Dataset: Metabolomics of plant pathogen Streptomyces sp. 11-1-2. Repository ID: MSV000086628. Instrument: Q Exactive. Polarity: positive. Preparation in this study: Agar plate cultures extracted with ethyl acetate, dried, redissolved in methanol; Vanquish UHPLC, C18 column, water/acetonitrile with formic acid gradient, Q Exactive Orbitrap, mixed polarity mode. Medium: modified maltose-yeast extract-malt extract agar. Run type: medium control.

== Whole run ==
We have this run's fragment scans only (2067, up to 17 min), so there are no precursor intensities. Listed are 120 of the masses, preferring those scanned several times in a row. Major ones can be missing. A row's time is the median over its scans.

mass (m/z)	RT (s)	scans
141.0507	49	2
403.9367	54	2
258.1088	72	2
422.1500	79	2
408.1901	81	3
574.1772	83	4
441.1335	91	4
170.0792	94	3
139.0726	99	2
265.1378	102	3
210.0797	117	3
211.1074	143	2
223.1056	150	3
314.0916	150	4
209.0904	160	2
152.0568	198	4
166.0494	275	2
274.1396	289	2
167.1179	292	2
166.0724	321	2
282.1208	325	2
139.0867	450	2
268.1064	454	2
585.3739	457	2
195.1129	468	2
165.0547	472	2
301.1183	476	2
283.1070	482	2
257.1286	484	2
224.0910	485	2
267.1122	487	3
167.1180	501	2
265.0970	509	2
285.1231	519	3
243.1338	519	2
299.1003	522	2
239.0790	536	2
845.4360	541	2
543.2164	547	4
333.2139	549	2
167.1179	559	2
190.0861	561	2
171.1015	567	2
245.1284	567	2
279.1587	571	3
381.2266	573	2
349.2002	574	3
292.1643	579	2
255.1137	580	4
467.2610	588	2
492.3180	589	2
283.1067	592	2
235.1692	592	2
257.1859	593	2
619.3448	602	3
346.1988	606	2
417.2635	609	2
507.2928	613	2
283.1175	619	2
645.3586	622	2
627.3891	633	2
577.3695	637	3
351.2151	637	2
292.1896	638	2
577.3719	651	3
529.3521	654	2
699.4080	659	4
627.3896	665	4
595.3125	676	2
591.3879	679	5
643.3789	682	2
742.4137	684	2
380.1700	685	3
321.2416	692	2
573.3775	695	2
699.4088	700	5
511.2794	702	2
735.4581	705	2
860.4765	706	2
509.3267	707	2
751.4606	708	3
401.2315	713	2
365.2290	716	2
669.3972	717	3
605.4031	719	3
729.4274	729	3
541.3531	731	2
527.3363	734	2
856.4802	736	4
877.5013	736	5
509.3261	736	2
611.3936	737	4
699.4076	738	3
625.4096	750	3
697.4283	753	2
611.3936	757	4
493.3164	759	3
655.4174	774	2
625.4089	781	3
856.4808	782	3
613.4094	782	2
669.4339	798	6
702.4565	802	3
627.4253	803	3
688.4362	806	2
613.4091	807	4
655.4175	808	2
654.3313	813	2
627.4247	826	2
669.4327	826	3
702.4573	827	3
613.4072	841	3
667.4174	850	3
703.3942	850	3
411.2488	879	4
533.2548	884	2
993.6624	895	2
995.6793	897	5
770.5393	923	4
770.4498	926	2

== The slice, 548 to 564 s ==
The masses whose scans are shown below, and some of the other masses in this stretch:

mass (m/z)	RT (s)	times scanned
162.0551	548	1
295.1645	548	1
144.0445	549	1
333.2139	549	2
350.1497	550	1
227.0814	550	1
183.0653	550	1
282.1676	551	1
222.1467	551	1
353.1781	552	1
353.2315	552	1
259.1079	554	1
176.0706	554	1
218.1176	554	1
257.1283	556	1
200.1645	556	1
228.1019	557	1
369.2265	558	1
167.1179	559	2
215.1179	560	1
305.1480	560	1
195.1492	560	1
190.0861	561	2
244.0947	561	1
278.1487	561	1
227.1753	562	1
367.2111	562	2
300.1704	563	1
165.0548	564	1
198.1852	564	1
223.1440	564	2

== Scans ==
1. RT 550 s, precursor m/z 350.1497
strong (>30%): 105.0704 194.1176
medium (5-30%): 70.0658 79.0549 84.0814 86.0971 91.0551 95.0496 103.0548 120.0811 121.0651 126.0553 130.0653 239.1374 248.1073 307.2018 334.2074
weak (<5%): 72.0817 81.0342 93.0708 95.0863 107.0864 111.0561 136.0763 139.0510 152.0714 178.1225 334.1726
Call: Small ions: 130.0653 C9H8N+, 126.0553 C6H8NO2+, 121.0651 C8H9O+, 120.0811 C8H10N+, 105.0704 C8H9+, 103.0548 C8H7+, 95.0496 C6H7O+, 86.0971 C5H12N+, 84.0814 C5H10N+, 79.0549 C6H7+, 70.0658 C4H8N+. Formula: undetermined. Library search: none.

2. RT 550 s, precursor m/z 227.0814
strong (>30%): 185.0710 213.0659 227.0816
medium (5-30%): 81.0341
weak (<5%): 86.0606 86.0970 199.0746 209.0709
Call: Ion C13H11N2O2+, likely [M+H]+ of C13H10N2O2; structure open.
Peak formulas, by exact mass: 81.0341 C5H5O+; 185.0710 C11H9N2O+ loss of C2H2O; 209.0709 C13H9N2O+ loss of H2O; 213.0659 C12H9N2O2+ loss of CH2; 227.0816 C13H11N2O2+ (precursor)

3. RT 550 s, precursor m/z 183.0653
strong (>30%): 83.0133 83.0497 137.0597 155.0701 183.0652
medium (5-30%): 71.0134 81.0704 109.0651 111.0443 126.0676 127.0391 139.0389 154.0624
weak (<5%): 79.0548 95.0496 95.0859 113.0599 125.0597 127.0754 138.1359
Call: Ion C9H11O4+, likely [M+H]+ of C9H10O4; structure open.
Peak formulas, by exact mass: 71.0134 C3H3O2+; 81.0704 C6H9+; 83.0133 C4H3O2+; 83.0497 C5H7O+; 109.0651 C7H9O+ loss of C2H2O3; 111.0443 C6H7O2+ loss of C3H4O2; 127.0391 C6H7O3+ loss of C3H4O; 127.0754 C7H11O2+ loss of C2O2; 137.0597 C8H9O2+ loss of CH2O2; 139.0389 C7H7O3+ loss of C2H4O; 154.0624 C8H10O3+•; 155.0701 C8H11O3+ loss of CO; 183.0652 C9H11O4+ (precursor)

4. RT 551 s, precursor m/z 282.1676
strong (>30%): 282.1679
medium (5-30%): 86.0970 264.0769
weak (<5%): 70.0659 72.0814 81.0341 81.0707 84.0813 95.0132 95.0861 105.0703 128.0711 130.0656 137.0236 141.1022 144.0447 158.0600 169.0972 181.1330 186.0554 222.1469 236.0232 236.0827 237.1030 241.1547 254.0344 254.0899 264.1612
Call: Small ions: 128.0711 C6H10NO2+, 95.0861 C7H11+, 86.0970 C5H12N+, 84.0813 C5H10N+, 81.0341 C5H5O+, 72.0814 C4H10N+. Commonly read as 86.0970 (leucine or isoleucine immonium), though other structures fit. Formula: undetermined. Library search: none.

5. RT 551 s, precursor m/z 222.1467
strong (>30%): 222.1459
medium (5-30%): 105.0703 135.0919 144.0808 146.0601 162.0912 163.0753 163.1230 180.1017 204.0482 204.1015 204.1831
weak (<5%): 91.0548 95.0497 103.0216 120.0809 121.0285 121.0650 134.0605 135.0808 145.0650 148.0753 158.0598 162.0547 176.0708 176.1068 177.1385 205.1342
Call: Small ions: 163.1230 C10H15N2+. Formula: undetermined. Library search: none.

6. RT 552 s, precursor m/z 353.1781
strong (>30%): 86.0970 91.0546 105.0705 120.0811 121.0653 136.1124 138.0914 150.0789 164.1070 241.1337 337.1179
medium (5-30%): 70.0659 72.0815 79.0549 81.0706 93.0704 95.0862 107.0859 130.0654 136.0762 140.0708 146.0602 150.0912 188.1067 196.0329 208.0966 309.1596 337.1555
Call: Small ions: 164.1070 C10H14NO+, 150.0912 C9H12NO+, 140.0708 C7H10NO2+, 138.0914 C8H12NO+, 136.1124 C9H14N+, 136.0762 C8H10NO+, 130.0654 C9H8N+, 121.0653 C8H9O+, 120.0811 C8H10N+, 107.0859 C8H11+, 105.0705 C8H9+, 95.0862 C7H11+, 93.0704 C7H9+, 91.0546 C7H7+, 86.0970 C5H12N+, 79.0549 C6H7+, 72.0815 C4H10N+. Commonly read as 136.0762 (tyrosine immonium), 130.0654 (indole methylene), 120.0811 (phenylalanine immonium), though other structures fit. Formula: undetermined. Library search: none.

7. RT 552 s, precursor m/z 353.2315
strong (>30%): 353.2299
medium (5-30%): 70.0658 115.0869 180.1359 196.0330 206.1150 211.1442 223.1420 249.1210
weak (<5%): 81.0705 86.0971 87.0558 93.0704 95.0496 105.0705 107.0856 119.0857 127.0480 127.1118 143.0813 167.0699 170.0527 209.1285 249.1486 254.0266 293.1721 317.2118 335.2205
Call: Mass differences fit H2O to 335.2205, 2 H2O to 317.2118. Small ions: 143.0813 C6H11N2O2+, 127.1118 C8H15O+, 119.0857 C9H11+, 115.0869 C5H11N2O+, 107.0856 C8H11+, 105.0705 C8H9+, 95.0496 C6H7O+, 93.0704 C7H9+, 87.0558 C3H7N2O+, 86.0971 C5H12N+, 81.0705 C6H9+. Commonly read as 86.0971 (leucine or isoleucine immonium), though other structures fit. Formula: undetermined. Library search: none.

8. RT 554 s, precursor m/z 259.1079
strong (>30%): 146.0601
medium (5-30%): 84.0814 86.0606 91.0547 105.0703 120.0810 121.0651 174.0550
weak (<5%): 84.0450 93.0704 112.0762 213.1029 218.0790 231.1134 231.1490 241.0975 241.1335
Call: Ion C14H15N2O3+, likely [M+H]+ of C14H14N2O3; structure open.
Peak formulas, by exact mass: 84.0814 C5H10N+; 86.0606 C4H8NO+; 91.0547 C7H7+; 105.0703 C8H9+; 120.0810 C8H10N+; 121.0651 C8H9O+; 146.0601 C9H8NO+; 174.0550 C10H8NO2+ loss of C4H7NO

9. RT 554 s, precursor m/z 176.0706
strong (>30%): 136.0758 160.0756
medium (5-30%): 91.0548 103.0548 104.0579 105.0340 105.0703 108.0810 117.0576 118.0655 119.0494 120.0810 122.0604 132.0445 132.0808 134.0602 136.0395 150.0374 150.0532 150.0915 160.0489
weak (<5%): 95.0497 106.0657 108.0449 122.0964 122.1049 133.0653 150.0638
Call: Composition C10H10NO2+; not identified further.
Peak formulas, by exact mass: 91.0548 C7H7+ loss of C3H3NO2; 103.0548 C8H7+ loss of C2H3NO2; 105.0340 C7H5O+ loss of C3H5NO; 105.0703 C8H9+ loss of C2HNO2; 118.0655 C8H8N+ loss of C2H2O2; 119.0494 C8H7O+ loss of C2H3NO; 120.0810 C8H10N+ loss of C2O2; 122.0604 C7H8NO+ loss of C3H2O; 132.0445 C8H6NO+ loss of C2H4O; 132.0808 C9H10N+ loss of CO2; 134.0602 C8H8NO+ loss of C2H2O; 136.0395 C7H6NO2+ loss of C3H4

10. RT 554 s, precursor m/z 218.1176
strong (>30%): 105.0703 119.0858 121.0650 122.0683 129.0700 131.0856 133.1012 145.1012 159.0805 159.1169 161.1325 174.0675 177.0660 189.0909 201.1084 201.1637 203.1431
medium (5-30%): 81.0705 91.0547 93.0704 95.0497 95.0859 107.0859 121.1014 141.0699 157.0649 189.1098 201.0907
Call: Ion C13H16NO2+, likely [M+H]+ of C13H15NO2; structure open.
Peak formulas, by exact mass: 81.0705 C6H9+; 91.0547 C7H7+; 93.0704 C7H9+; 95.0497 C6H7O+; 95.0859 C7H11+; 105.0703 C8H9+; 107.0859 C8H11+; 119.0858 C9H11+ loss of C4H5NO2; 121.0650 C8H9O+ loss of C5H7NO; 121.1014 C9H13+ loss of C4H3NO2; 129.0700 C10H9+ loss of C3H7NO2; 131.0856 C10H11+ loss of C3H5NO2; 133.1012 C10H13+ loss of C3H3NO2; 141.0699 C11H9+ loss of C2H7NO2; 145.1012 C11H13+ loss of C2H3NO2; 157.0649 C11H9O+ loss of C2H7NO; 159.0805 C11H11O+ loss of C2H5NO; 159.1169 C12H15+ loss of CHNO2; 174.0675 C11H10O2+•; 189.0909 C12H13O2+ loss of CH3N; 201.0907 C13H13O2+ loss of NH3

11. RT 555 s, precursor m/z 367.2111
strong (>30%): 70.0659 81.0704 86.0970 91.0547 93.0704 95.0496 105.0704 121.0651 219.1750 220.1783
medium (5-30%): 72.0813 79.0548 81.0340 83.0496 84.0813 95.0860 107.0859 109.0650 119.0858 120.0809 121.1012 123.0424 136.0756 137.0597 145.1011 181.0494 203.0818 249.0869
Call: Small ions: 145.1011 C11H13+, 136.0756 C8H10NO+, 121.1012 C9H13+, 121.0651 C8H9O+, 120.0809 C8H10N+, 119.0858 C9H11+, 109.0650 C7H9O+, 107.0859 C8H11+, 105.0704 C8H9+, 95.0860 C7H11+, 95.0496 C6H7O+, 93.0704 C7H9+, 91.0547 C7H7+, 86.0970 C5H12N+, 84.0813 C5H10N+, 83.0496 C5H7O+, 81.0704 C6H9+, 81.0340 C5H5O+, 79.0548 C6H7+, 72.0813 C4H10N+. Commonly read as 136.0756 (tyrosine immonium), 120.0809 (phenylalanine immonium), 91.0547 (benzyl or tropylium), though other structures fit. Formula: undetermined. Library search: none.

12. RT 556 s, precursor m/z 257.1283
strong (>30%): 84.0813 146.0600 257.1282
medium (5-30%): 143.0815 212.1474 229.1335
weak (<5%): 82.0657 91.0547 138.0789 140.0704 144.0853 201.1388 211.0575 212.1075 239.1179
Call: Composition C15H17N2O2+; not identified further.
Peak formulas, by exact mass: 84.0813 C5H10N+; 91.0547 C7H7+; 143.0815 C6H11N2O2+; 146.0600 C9H8NO+; 229.1335 C14H17N2O+ loss of CO; 257.1282 C15H17N2O2+ (precursor)

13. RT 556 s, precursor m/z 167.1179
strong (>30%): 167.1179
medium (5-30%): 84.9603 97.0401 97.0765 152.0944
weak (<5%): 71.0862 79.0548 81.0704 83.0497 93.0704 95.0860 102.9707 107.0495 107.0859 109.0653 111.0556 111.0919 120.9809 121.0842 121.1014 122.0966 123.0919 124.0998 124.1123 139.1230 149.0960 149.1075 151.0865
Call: Ion C9H15N2O+, likely [M+H]+ of C9H14N2O; structure open.
Peak formulas, by exact mass: 71.0862 C5H11+ loss of C4H4N2O; 79.0548 C6H7+ loss of C3H8N2O; 81.0704 C6H9+ loss of C3H6N2O; 83.0497 C5H7O+ loss of C4H8N2; 93.0704 C7H9+ loss of C2H6N2O; 95.0860 C7H11+ loss of C2H4N2O; 97.0401 C4H5N2O+ loss of C5H10; 97.0765 C5H9N2+ loss of C4H6O; 107.0495 C7H7O+ loss of C2H8N2; 107.0859 C8H11+ loss of CH4N2O; 109.0653 C7H9O+ loss of C2H6N2; 111.0556 C5H7N2O+ loss of C4H8; 111.0919 C6H11N2+ loss of C3H4O; 122.0966 C8H12N+ loss of CH3NO; 123.0919 C7H11N2+ loss of C2H4O; 124.1123 C8H14N+ loss of HNCO; 139.1230 C8H15N2+ loss of CO; 149.1075 C9H13N2+ loss of H2O; 151.0865 C8H11N2O+ loss of CH4; 152.0944 C8H12N2O+•; 167.1179 C9H15N2O+ (precursor)
Candidates for C9H14N2O [M+H]+, with the chance of each: 6-ethyl-3-propan-2-yl-1H-pyrazin-2-one, CCc1cnc(C(C)C)c(=O)[nH]1 30%; 5,6-dimethyl-3-propan-2-yl-1H-pyrazin-2-one, Cc1nc(C(C)C)c(=O)[nH]c1C 7%; not listed 63%

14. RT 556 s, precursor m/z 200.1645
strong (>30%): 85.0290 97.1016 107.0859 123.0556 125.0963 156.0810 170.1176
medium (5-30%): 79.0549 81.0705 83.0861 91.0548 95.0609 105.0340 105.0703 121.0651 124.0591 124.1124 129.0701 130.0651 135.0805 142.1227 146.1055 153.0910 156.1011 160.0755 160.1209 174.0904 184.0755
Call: Tentative composition C11H22NO2+.
Peak formulas, by exact mass: 79.0549 C6H7+; 81.0705 C6H9+; 83.0861 C6H11+; 85.0290 C4H5O2+; 91.0548 C7H7+; 97.1016 C7H13+; 105.0703 C8H9+; 107.0859 C8H11+; 124.1124 C8H14N+ loss of C3H8O2; 125.0963 C8H13O+ loss of C3H9NO; 142.1227 C8H16NO+ loss of C3H6O; 170.1176 C9H16NO2+ loss of C2H6

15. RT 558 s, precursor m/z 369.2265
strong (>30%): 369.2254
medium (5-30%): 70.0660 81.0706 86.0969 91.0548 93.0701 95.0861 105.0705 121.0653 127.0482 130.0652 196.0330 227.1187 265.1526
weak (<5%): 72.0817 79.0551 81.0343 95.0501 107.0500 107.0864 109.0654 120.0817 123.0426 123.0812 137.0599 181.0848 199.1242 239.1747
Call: Small ions: 130.0652 C9H8N+, 123.0812 C8H11O+, 121.0653 C8H9O+, 109.0654 C7H9O+, 105.0705 C8H9+, 95.0861 C7H11+, 93.0701 C7H9+, 91.0548 C7H7+, 86.0969 C5H12N+. Commonly read as 130.0652 (indole methylene), 91.0548 (benzyl or tropylium), 86.0969 (leucine or isoleucine immonium), though other structures fit. Formula: undetermined. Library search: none.

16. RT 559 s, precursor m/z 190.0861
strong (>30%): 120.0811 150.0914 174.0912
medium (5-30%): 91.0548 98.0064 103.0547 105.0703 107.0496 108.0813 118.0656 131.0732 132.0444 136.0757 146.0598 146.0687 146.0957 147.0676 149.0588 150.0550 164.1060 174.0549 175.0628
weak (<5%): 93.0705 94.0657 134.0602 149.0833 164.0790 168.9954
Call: Composition C11H12NO2+; not identified further.
Peak formulas, by exact mass: 91.0548 C7H7+ loss of C4H5NO2; 93.0705 C7H9+ loss of C4H3NO2; 94.0657 C6H8N+ loss of C5H4O2; 103.0547 C8H7+ loss of C3H5NO2; 105.0703 C8H9+ loss of C3H3NO2; 107.0496 C7H7O+ loss of C4H5NO; 108.0813 C7H10N+ loss of C4H2O2; 118.0656 C8H8N+ loss of C3H4O2; 120.0811 C8H10N+ loss of C3H2O2; 132.0444 C8H6NO+ loss of C3H6O; 134.0602 C8H8NO+ loss of C3H4O; 136.0757 C8H10NO+ loss of C3H2O; 146.0598 C9H8NO+ loss of C2H4O; 146.0957 C10H12N+ loss of CO2; 147.0676 C9H9NO+•; 150.0550 C8H8NO2+ loss of C3H4; 174.0549 C10H8NO2+ loss of CH4; 175.0628 C10H9NO2+•

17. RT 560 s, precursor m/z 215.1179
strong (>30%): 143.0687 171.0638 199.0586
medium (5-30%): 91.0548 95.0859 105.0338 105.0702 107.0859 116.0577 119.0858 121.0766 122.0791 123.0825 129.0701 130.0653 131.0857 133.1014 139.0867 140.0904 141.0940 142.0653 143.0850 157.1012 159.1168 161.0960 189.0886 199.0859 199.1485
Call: Tentative composition C13H15N2O+. The call may need more than this one scan. Much of the strong signal is not assigned to this ion.

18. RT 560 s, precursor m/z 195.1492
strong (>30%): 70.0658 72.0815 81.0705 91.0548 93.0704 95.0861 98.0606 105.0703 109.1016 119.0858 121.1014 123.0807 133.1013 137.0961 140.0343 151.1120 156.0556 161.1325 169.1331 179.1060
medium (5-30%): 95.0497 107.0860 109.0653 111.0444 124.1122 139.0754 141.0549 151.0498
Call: Tentative composition C11H19N2O+. The call may need more than this one scan.
Peak formulas, by exact mass: 70.0658 C4H8N+; 72.0815 C4H10N+; 81.0705 C6H9+; 91.0548 C7H7+; 93.0704 C7H9+; 95.0497 C6H7O+; 95.0861 C7H11+; 98.0606 C5H8NO+ loss of C6H11N; 105.0703 C8H9+ loss of C3H10N2O; 107.0860 C8H11+ loss of C3H8N2O; 109.0653 C7H9O+ loss of C4H10N2; 109.1016 C8H13+ loss of C3H6N2O; 119.0858 C9H11+ loss of C2H8N2O; 121.1014 C9H13+ loss of C2H6N2O; 123.0807 C8H11O+ loss of C3H8N2; 124.1122 C8H14N+ loss of C3H5NO; 133.1013 C10H13+ loss of CH6N2O; 137.0961 C9H13O+ loss of C2H6N2; 151.1120 C10H15O+ loss of CH4N2; 169.1331 C9H17N2O+ loss of C2H2

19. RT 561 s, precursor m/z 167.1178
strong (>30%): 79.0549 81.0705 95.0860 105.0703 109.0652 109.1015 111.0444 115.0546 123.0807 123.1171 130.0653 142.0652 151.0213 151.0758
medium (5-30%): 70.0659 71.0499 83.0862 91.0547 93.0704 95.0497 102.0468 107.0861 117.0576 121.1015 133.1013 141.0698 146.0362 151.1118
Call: Tentative composition C9H15N2O+.
Peak formulas, by exact mass: 70.0659 C4H8N+ loss of C5H7NO; 71.0499 C4H7O+ loss of C5H8N2; 79.0549 C6H7+ loss of C3H8N2O; 81.0705 C6H9+ loss of C3H6N2O; 83.0862 C6H11+ loss of C3H4N2O; 91.0547 C7H7+ loss of C2H8N2O; 93.0704 C7H9+ loss of C2H6N2O; 95.0497 C6H7O+ loss of C3H8N2; 95.0860 C7H11+ loss of C2H4N2O; 102.0468 C8H6+•; 105.0703 C8H9+ loss of CH6N2O; 107.0861 C8H11+ loss of CH4N2O; 109.0652 C7H9O+ loss of C2H6N2; 109.1015 C8H13+ loss of CH2N2O; 117.0576 C8H7N+•; 123.0807 C8H11O+ loss of CH4N2

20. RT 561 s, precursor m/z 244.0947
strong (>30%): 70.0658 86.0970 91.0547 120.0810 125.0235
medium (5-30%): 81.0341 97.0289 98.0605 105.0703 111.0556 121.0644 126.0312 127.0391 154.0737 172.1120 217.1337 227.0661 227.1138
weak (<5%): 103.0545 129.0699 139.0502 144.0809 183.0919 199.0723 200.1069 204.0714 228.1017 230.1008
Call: Small ions: 172.1120 C12H14N+, 127.0391 C6H7O3+, 125.0235 C6H5O3+, 120.0810 C8H10N+, 111.0556 C5H7N2O+, 105.0703 C8H9+, 98.0605 C5H8NO+, 97.0289 C5H5O2+, 91.0547 C7H7+, 86.0970 C5H12N+, 81.0341 C5H5O+, 70.0658 C4H8N+. Commonly read as 120.0810 (phenylalanine immonium), 91.0547 (benzyl or tropylium), 86.0970 (leucine or isoleucine immonium), though other structures fit. Formula: undetermined. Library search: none.

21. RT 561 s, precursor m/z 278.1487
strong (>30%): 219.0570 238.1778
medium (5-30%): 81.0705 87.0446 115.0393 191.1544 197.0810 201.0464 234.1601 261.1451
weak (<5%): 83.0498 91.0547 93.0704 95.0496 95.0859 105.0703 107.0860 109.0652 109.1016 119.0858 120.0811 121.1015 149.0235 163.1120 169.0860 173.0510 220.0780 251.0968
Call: Mass differences fit CO2 to 234.1601. Small ions: 115.0393 C5H7O3+, 87.0446 C4H7O2+, 81.0705 C6H9+. Formula: undetermined. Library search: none.

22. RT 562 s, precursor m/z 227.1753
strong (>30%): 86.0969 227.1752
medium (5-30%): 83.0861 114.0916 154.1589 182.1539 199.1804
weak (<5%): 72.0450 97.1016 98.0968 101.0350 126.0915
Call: Composition C12H23N2O2+; not identified further. Class: Carboxylic acids and derivatives.
Peak formulas, by exact mass: 83.0861 C6H11+; 86.0969 C5H12N+; 98.0968 C6H12N+; 114.0916 C6H12NO+; 154.1589 C10H20N+ loss of C2H3NO2; 182.1539 C11H20NO+ loss of CH3NO; 199.1804 C11H23N2O+ loss of CO; 227.1752 C12H23N2O2+ (precursor)

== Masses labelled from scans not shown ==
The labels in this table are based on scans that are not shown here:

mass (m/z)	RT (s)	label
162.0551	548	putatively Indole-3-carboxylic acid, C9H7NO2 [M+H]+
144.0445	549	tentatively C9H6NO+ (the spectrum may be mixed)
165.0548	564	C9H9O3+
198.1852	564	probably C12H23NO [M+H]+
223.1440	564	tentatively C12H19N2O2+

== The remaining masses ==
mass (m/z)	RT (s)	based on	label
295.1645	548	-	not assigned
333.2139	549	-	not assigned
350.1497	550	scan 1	not assigned
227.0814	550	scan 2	probably C13H10N2O2 [M+H]+
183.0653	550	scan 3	probably C9H10O4 [M+H]+
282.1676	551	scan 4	not assigned
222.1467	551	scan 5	not assigned
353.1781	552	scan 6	not assigned
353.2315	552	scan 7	not assigned
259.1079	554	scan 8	probably C14H14N2O3 [M+H]+
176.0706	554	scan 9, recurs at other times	C10H10NO2+ (perhaps background, or a peak's tail)
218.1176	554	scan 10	probably C13H15NO2 [M+H]+
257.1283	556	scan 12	C15H17N2O2+
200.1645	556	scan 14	tentatively C11H22NO2+
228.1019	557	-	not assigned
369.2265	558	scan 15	not assigned
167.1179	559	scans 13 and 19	probably C9H14N2O [M+H]+
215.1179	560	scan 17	tentatively C13H15N2O+ (the spectrum may be mixed)
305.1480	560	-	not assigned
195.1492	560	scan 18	tentatively C11H19N2O+
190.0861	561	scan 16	C11H12NO2+
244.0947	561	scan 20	not assigned
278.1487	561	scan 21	not assigned
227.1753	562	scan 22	C12H23N2O2+
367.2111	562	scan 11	not assigned
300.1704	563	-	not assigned